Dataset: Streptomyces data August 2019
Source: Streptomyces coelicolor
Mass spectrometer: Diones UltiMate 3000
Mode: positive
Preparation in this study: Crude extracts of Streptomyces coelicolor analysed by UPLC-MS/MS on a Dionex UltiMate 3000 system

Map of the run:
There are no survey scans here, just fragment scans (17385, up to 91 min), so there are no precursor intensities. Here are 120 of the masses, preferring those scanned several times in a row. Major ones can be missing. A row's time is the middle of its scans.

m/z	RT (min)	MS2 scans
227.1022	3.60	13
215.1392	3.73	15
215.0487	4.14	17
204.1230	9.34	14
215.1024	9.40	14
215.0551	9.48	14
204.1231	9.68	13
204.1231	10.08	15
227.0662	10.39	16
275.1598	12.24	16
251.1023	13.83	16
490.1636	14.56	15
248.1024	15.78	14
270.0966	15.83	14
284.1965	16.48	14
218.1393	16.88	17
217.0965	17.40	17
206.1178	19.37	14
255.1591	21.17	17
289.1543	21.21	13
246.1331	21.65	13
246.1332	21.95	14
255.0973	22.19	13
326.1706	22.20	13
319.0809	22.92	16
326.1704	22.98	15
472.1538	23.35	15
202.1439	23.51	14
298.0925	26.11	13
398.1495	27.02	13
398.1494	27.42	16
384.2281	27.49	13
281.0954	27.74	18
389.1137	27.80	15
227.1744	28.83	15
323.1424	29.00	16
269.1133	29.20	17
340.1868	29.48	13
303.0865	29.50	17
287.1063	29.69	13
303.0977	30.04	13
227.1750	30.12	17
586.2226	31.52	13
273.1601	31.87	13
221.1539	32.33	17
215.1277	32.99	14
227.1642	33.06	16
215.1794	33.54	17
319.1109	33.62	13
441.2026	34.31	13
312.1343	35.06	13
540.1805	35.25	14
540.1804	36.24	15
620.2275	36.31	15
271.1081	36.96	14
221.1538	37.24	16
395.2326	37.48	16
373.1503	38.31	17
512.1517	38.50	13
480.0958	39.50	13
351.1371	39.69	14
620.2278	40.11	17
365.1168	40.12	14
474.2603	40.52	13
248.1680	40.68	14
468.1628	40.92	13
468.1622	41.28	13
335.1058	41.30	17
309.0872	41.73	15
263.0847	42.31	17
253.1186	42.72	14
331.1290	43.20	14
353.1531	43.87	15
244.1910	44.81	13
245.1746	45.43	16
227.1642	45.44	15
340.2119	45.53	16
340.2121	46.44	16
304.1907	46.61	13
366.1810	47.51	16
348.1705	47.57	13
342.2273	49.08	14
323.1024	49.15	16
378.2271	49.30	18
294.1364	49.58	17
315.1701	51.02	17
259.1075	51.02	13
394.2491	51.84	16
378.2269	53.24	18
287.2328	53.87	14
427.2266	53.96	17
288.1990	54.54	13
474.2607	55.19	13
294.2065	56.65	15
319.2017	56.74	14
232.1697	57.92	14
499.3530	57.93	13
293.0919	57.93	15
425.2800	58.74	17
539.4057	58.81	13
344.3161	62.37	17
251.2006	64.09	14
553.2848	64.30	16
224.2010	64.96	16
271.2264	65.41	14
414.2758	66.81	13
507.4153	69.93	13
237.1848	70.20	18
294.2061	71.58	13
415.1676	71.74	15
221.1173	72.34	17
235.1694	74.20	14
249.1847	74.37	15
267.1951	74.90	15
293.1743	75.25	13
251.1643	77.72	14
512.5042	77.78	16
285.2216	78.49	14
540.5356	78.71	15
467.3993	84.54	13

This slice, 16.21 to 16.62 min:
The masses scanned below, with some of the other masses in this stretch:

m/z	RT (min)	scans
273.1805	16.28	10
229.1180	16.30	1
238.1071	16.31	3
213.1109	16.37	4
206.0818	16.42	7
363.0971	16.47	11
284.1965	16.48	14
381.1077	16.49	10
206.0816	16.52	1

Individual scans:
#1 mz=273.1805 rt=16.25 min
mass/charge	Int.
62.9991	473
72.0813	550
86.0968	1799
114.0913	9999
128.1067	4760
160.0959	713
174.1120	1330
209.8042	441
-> Ion C13H25N2O4+, likely [M+H]+ of C13H24N2O4; structure open. Confidence 0.98. Likely class: Carboxylic acids and derivatives.
Peak assignments: 72.0813 C4H10N+; 86.0968 C5H12N+; 114.0913 C6H12NO+; 128.1067 C7H14NO+; 160.0959 C7H14NO3+; 174.1120 C8H16NO3+

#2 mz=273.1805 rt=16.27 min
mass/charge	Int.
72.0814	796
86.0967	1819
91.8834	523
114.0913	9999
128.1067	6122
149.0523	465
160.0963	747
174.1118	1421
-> Ion C13H25N2O4+, likely [M+H]+ of C13H24N2O4; structure open. Confidence 0.98. Likely class: Carboxylic acids and derivatives.
Peak assignments: 72.0814 C4H10N+; 86.0967 C5H12N+; 114.0913 C6H12NO+; 128.1067 C7H14NO+; 160.0963 C7H14NO3+; 174.1118 C8H16NO3+

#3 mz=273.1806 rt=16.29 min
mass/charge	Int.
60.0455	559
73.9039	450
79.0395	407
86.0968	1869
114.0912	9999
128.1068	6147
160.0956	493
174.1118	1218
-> Ion C13H25N2O4+, likely [M+H]+ of C13H24N2O4; structure open. Confidence 0.97. Likely class: Carboxylic acids and derivatives.
Peak assignments: 60.0455 C2H6NO+; 79.0395 C2H7O3+; 86.0968 C5H12N+; 114.0912 C6H12NO+; 128.1068 C7H14NO+; 160.0956 C7H14NO3+; 174.1118 C8H16NO3+

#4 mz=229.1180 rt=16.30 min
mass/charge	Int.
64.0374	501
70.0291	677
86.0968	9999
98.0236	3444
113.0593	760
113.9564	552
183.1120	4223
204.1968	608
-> Ion C10H17N2O4+, likely [M+H]+ of C10H16N2O4; structure open. Confidence 0.98. Likely class: Carboxylic acids and derivatives.
Candidates for C10H16N2O4 [M+H]+, with the chance of each: 0.16 CC(C)CC(NC(=O)C=CC(N)=O)C(=O)O (in silico); 0.05 CCC(C)C(NC(=O)C=CC(N)=O)C(=O)O (in silico); 0.79 none of these
Peak assignments: 70.0291 C3H4NO+; 86.0968 C5H12N+; 98.0236 C4H4NO2+; 113.0593 C6H9O2+; 183.1120 C9H15N2O2+

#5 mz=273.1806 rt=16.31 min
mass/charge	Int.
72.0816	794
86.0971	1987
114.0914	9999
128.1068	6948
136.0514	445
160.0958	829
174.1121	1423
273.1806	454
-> Ion C13H25N2O4+, likely [M+H]+ of C13H24N2O4; structure open. Confidence 0.98. Likely class: Carboxylic acids and derivatives.
Peak assignments: 72.0816 C4H10N+; 86.0971 C5H12N+; 114.0914 C6H12NO+; 128.1068 C7H14NO+; 160.0958 C7H14NO3+; 174.1121 C8H16NO3+; 273.1806 precursor

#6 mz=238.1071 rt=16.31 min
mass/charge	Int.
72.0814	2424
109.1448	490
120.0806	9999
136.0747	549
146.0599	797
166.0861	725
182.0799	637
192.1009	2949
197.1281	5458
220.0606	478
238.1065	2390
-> Ion C12H16NO4+, likely [M+H]+ of C12H15NO4; structure open. Confidence 0.98. Likely class: Carboxylic acids and derivatives.
Candidates for C12H15NO4 [M+H]+, with the chance of each: 0.17 N-lactoyl-phenylalanine, CC(O)C(=O)NC(Cc1ccccc1)C(=O)O; 0.04 3-hydroxypropionyl phenylalanine, O=C(CCO)NC(Cc1ccccc1)C(=O)O; 0.79 none of these
Peak assignments: 72.0814 C4H10N+; 120.0806 C8H10N+; 136.0747 C8H10NO+; 146.0599 C9H8NO+; 166.0861 C9H12NO2+; 182.0799 C9H12NO3+; 192.1009 C11H14NO2+; 238.1065 precursor

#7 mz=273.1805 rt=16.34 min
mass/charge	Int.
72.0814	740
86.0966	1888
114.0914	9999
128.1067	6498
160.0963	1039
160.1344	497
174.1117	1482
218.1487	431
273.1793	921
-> Ion C13H25N2O4+, likely [M+H]+ of C13H24N2O4; structure open. Confidence 0.98. Likely class: Carboxylic acids and derivatives.
Peak assignments: 72.0814 C4H10N+; 86.0966 C5H12N+; 114.0914 C6H12NO+; 128.1067 C7H14NO+; 160.0963 C7H14NO3+; 174.1117 C8H16NO3+; 273.1793 precursor

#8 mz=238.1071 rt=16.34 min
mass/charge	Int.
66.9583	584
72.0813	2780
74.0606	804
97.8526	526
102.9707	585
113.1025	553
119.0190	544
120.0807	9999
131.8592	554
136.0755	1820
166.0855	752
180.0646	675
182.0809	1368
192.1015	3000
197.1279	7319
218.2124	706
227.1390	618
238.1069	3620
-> Ion C12H16NO4+, likely [M+H]+ of C12H15NO4; structure open. Confidence 0.96. Likely class: Carboxylic acids and derivatives.
Candidates for C12H15NO4 [M+H]+, with the chance of each: 0.16 N-lactoyl-phenylalanine, CC(O)C(=O)NC(Cc1ccccc1)C(=O)O; 0.04 3-hydroxypropionyl phenylalanine, O=C(CCO)NC(Cc1ccccc1)C(=O)O; 0.80 none of these
Peak assignments: 72.0813 C4H10N+; 74.0606 C3H8NO+; 120.0807 C8H10N+; 136.0755 C8H10NO+; 166.0855 C9H12NO2+; 180.0646 C9H10NO3+; 182.0809 C9H12NO3+; 192.1015 C11H14NO2+; 238.1069 precursor

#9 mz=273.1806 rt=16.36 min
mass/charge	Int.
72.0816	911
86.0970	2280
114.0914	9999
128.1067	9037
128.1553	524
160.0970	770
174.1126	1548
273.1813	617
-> Ion C13H25N2O4+, likely [M+H]+ of C13H24N2O4; structure open. Confidence 0.98. Likely class: Carboxylic acids and derivatives.
Peak assignments: 72.0816 C4H10N+; 86.0970 C5H12N+; 114.0914 C6H12NO+; 128.1067 C7H14NO+; 160.0970 C7H14NO3+; 174.1126 C8H16NO3+; 273.1813 precursor

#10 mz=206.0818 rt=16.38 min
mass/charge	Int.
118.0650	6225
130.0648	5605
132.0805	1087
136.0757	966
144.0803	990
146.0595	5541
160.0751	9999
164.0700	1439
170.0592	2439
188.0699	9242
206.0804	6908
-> Level 2: Indolelactic acid | C11H11NO3 | [M+H]+ | O=C(O)C(O)Cc1c[nH]c2ccccc12. (Organoheterocyclic compounds > Indoles and derivatives).
Peak assignments: 118.0650 C8H8N+ (*c1c[nH]c2ccccc12); 130.0648 C9H8N+ indolylmethyl (quinolinium); 132.0805 C9H10N+ (*Cc1c[nH]c2ccccc12); 144.0803 C10H10N+; 146.0595 C9H8NO+; 160.0751 C10H10NO+; 170.0592 C11H8NO+; 188.0699 C11H10NO2+; 206.0804 precursor

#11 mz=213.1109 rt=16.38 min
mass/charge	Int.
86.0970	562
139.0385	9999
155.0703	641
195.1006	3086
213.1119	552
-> Ion C11H17O4+, likely [M+H]+ of C11H16O4; structure open. Confidence 0.80.
Peak assignments: 139.0385 C7H7O3+; 155.0703 C8H11O3+; 195.1006 C11H15O3+; 213.1119 precursor

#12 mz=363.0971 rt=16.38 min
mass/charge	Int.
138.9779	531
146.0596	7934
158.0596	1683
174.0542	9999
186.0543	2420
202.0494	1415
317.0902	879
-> Ion C20H15N2O5+, likely [M+H]+ of C20H14N2O5; structure open. Confidence 0.95.
Peak assignments: 146.0596 C9H8NO+; 158.0596 C10H8NO+; 174.0542 C10H8NO2+; 186.0543 C11H8NO2+; 202.0494 C11H8NO3+; 317.0902 C19H13N2O3+

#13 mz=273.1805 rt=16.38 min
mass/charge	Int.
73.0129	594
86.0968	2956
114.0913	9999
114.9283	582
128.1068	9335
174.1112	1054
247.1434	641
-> Ion C13H25N2O4+, likely [M+H]+ of C13H24N2O4; structure open. Confidence 0.97. Likely class: Carboxylic acids and derivatives.
Peak assignments: 86.0968 C5H12N+; 114.0913 C6H12NO+; 128.1068 C7H14NO+; 174.1112 C8H16NO3+

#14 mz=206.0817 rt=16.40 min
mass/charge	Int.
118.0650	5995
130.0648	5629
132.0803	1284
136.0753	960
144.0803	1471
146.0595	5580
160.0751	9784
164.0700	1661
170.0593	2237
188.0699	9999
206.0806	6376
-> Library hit: Indolelactic acid; C11H11NO3; [M+H]+; O=C(O)C(O)Cc1c[nH]c2ccccc12. (Organoheterocyclic compounds / Indoles and derivatives).
Peak assignments: 118.0650 C8H8N+ (*c1c[nH]c2ccccc12); 130.0648 C9H8N+ indolylmethyl (quinolinium); 132.0803 C9H10N+ (*Cc1c[nH]c2ccccc12); 144.0803 C10H10N+; 146.0595 C9H8NO+; 160.0751 C10H10NO+; 170.0593 C11H8NO+; 188.0699 C11H10NO2+; 206.0806 precursor

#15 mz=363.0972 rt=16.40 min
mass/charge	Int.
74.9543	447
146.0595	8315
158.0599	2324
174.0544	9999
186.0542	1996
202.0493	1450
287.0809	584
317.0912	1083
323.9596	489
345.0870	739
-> Ion C20H15N2O5+, likely [M+H]+ of C20H14N2O5; structure open. Confidence 0.95.
Peak assignments: 146.0595 C9H8NO+; 158.0599 C10H8NO+; 174.0544 C10H8NO2+; 186.0542 C11H8NO2+; 202.0493 C11H8NO3+; 287.0809 C18H11N2O2+; 317.0912 C19H13N2O3+; 345.0870 C20H13N2O4+

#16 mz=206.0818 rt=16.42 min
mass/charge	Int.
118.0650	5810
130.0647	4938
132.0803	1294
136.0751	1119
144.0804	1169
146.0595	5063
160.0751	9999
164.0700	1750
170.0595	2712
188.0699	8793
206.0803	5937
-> Putatively Indolelactic acid (C11H11NO3, [M+H]+): O=C(O)C(O)Cc1c[nH]c2ccccc12. (Indoles and derivatives).
Peak assignments: 118.0650 C8H8N+ (*c1c[nH]c2ccccc12); 130.0647 C9H8N+ indolylmethyl (quinolinium); 132.0803 C9H10N+ (*Cc1c[nH]c2ccccc12); 144.0804 C10H10N+; 146.0595 C9H8NO+; 160.0751 C10H10NO+; 170.0595 C11H8NO+; 188.0699 C11H10NO2+; 206.0803 precursor

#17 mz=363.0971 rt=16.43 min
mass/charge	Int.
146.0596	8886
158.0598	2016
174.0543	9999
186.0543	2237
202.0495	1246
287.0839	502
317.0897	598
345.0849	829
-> Ion C20H15N2O5+, likely [M+H]+ of C20H14N2O5; structure open. Confidence 0.95.
Peak assignments: 146.0596 C9H8NO+; 158.0598 C10H8NO+; 174.0543 C10H8NO2+; 186.0543 C11H8NO2+; 202.0495 C11H8NO3+; 317.0897 C19H13N2O3+; 345.0849 C20H13N2O4+

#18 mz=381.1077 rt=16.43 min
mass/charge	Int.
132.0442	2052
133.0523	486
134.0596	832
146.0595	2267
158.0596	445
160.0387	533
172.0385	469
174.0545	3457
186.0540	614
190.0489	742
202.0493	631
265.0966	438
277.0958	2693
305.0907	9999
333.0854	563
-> Ion C20H17N2O6+, likely [M+H]+ of C20H16N2O6; structure open. Confidence 0.76.
Peak assignments: 132.0442 C8H6NO+; 134.0596 C8H8NO+; 146.0595 C9H8NO+; 158.0596 C10H8NO+; 160.0387 C9H6NO2+; 172.0385 C10H6NO2+; 174.0545 C10H8NO2+; 186.0540 C11H8NO2+; 190.0489 C10H8NO3+; 202.0493 C11H8NO3+; 265.0966 C16H13N2O2+; 277.0958 C17H13N2O2+; 305.0907 C18H13N2O3+; 333.0854 C19H13N2O4+

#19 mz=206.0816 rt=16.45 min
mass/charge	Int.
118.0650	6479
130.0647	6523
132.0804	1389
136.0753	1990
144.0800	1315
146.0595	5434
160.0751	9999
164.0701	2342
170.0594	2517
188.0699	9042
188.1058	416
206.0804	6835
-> [M+H]+, C11H11NO3, O=C(O)C(O)Cc1c[nH]c2ccccc12, Indolelactic acid [level 2]. Belongs to Indoles and derivatives.
Peak assignments: 118.0650 C8H8N+ (*c1c[nH]c2ccccc12); 130.0647 C9H8N+ indolylmethyl (quinolinium); 132.0804 C9H10N+ (*Cc1c[nH]c2ccccc12); 144.0800 C10H10N+; 146.0595 C9H8NO+; 160.0751 C10H10NO+; 170.0594 C11H8NO+; 188.0699 C11H10NO2+; 206.0804 precursor

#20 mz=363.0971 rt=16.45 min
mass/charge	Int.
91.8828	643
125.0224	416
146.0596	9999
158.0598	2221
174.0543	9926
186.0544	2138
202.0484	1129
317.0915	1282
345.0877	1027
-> Ion C20H15N2O5+, likely [M+H]+ of C20H14N2O5; structure open. Confidence 0.95.
Peak assignments: 125.0224 C6H5O3+; 146.0596 C9H8NO+; 158.0598 C10H8NO+; 174.0543 C10H8NO2+; 186.0544 C11H8NO2+; 202.0484 C11H8NO3+; 317.0915 C19H13N2O3+; 345.0877 C20H13N2O4+

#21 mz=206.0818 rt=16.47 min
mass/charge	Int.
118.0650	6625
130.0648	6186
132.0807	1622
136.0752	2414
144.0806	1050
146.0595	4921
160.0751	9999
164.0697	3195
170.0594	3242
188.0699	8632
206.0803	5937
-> Putatively Indolelactic acid (C11H11NO3, [M+H]+): O=C(O)C(O)Cc1c[nH]c2ccccc12. (Organoheterocyclic compounds > Indoles and derivatives).
Peak assignments: 118.0650 C8H8N+ (*c1c[nH]c2ccccc12); 130.0648 C9H8N+ indolylmethyl (quinolinium); 132.0807 C9H10N+ (*Cc1c[nH]c2ccccc12); 144.0806 C10H10N+; 146.0595 C9H8NO+; 160.0751 C10H10NO+; 170.0594 C11H8NO+; 188.0699 C11H10NO2+; 206.0803 precursor

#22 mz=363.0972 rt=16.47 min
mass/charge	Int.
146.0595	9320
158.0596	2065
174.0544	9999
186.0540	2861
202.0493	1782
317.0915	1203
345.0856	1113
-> Ion C20H15N2O5+, likely [M+H]+ of C20H14N2O5; structure open. Confidence 0.95.
Peak assignments: 146.0595 C9H8NO+; 158.0596 C10H8NO+; 174.0544 C10H8NO2+; 186.0540 C11H8NO2+; 202.0493 C11H8NO3+; 317.0915 C19H13N2O3+; 345.0856 C20H13N2O4+

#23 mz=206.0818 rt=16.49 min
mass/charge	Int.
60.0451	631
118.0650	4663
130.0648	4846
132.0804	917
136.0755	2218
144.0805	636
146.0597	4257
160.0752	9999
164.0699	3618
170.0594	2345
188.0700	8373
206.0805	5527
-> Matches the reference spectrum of Indolelactic acid. Formula C11H11NO3, ion [M+H]+, structure OC(=O)C(O)Cc1c[nH]c2ccccc12. (Organoheterocyclic compounds / Indoles and derivatives).
Peak assignments: 118.0650 C8H8N+ (*c1c[nH]c2ccccc12); 130.0648 C9H8N+ indolylmethyl (quinolinium); 132.0804 C9H10N+ (*Cc1c[nH]c2ccccc12); 144.0805 C10H10N+; 146.0597 C9H8NO+; 160.0752 C10H10NO+; 170.0594 C11H8NO+; 188.0700 C11H10NO2+; 206.0805 precursor

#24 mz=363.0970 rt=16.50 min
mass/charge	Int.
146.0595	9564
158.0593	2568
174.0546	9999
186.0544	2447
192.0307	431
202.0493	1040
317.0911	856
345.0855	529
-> Ion C20H15N2O5+, likely [M+H]+ of C20H14N2O5; structure open. Confidence 0.95.
Peak assignments: 146.0595 C9H8NO+; 158.0593 C10H8NO+; 174.0546 C10H8NO2+; 186.0544 C11H8NO2+; 202.0493 C11H8NO3+; 317.0911 C19H13N2O3+; 345.0855 C20H13N2O4+

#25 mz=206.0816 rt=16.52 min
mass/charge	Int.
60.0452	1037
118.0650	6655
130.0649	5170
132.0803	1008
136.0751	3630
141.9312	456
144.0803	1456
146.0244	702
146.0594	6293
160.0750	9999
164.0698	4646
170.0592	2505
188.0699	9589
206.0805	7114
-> Putatively Indolelactic acid (C11H11NO3, [M+H]+): O=C(O)C(O)Cc1c[nH]c2ccccc12. Compound class: Organoheterocyclic compounds / Indoles and derivatives.
Peak assignments: 118.0650 C8H8N+ (*c1c[nH]c2ccccc12); 130.0649 C9H8N+ indolylmethyl (quinolinium); 132.0803 C9H10N+ (*Cc1c[nH]c2ccccc12); 144.0803 C10H10N+; 146.0594 C9H8NO+; 160.0750 C10H10NO+; 170.0592 C11H8NO+; 188.0699 C11H10NO2+; 206.0805 precursor

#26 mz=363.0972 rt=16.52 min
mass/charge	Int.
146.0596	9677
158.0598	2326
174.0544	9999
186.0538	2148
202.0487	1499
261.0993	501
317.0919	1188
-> Ion C20H15N2O5+, likely [M+H]+ of C20H14N2O5; structure open. Confidence 0.95.
Peak assignments: 146.0596 C9H8NO+; 158.0598 C10H8NO+; 174.0544 C10H8NO2+; 186.0538 C11H8NO2+; 202.0487 C11H8NO3+; 317.0919 C19H13N2O3+

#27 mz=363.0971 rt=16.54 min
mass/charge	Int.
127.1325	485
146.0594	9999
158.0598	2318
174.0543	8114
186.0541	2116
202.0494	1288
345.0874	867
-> Ion C20H15N2O5+, likely [M+H]+ of C20H14N2O5; structure open. Confidence 0.95.
Peak assignments: 146.0594 C9H8NO+; 158.0598 C10H8NO+; 174.0543 C10H8NO2+; 186.0541 C11H8NO2+; 202.0494 C11H8NO3+; 345.0874 C20H13N2O4+

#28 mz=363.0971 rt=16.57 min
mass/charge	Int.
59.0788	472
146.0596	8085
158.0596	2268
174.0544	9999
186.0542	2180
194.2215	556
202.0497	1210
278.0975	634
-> Ion C20H15N2O5+, likely [M+H]+ of C20H14N2O5; structure open. Confidence 0.94.
Peak assignments: 146.0596 C9H8NO+; 158.0596 C10H8NO+; 174.0544 C10H8NO2+; 186.0542 C11H8NO2+; 202.0497 C11H8NO3+

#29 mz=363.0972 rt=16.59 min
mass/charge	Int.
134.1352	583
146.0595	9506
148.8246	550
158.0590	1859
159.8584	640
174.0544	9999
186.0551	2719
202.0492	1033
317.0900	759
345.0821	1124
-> Ion C20H15N2O5+, likely [M+H]+ of C20H14N2O5; structure open. Confidence 0.95.
Peak assignments: 146.0595 C9H8NO+; 158.0590 C10H8NO+; 174.0544 C10H8NO2+; 186.0551 C11H8NO2+; 202.0492 C11H8NO3+; 317.0900 C19H13N2O3+

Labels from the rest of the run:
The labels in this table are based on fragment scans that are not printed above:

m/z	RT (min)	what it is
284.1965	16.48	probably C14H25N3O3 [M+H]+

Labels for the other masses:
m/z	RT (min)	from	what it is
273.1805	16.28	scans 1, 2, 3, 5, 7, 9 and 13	probably C13H24N2O4 [M+H]+
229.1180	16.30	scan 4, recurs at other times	probably C10H16N2O4 [M+H]+ (perhaps background, or a peak's tail)
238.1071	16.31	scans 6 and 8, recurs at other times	probably C12H15NO4 [M+H]+ (perhaps background, or a peak's tail)
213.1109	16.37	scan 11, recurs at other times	probably C11H16O4 [M+H]+ (perhaps background, or a peak's tail)
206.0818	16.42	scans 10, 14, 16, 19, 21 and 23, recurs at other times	putatively Indolelactic acid, C11H11NO3 [M+H]+ (perhaps background, or a peak's tail)
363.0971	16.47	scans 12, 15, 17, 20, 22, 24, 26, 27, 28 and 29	probably C20H14N2O5 [M+H]+
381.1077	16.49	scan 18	probably C20H16N2O6 [M+H]+
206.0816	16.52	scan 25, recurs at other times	putatively Indolelactic acid, C11H11NO3 [M+H]+ (perhaps background, or a peak's tail)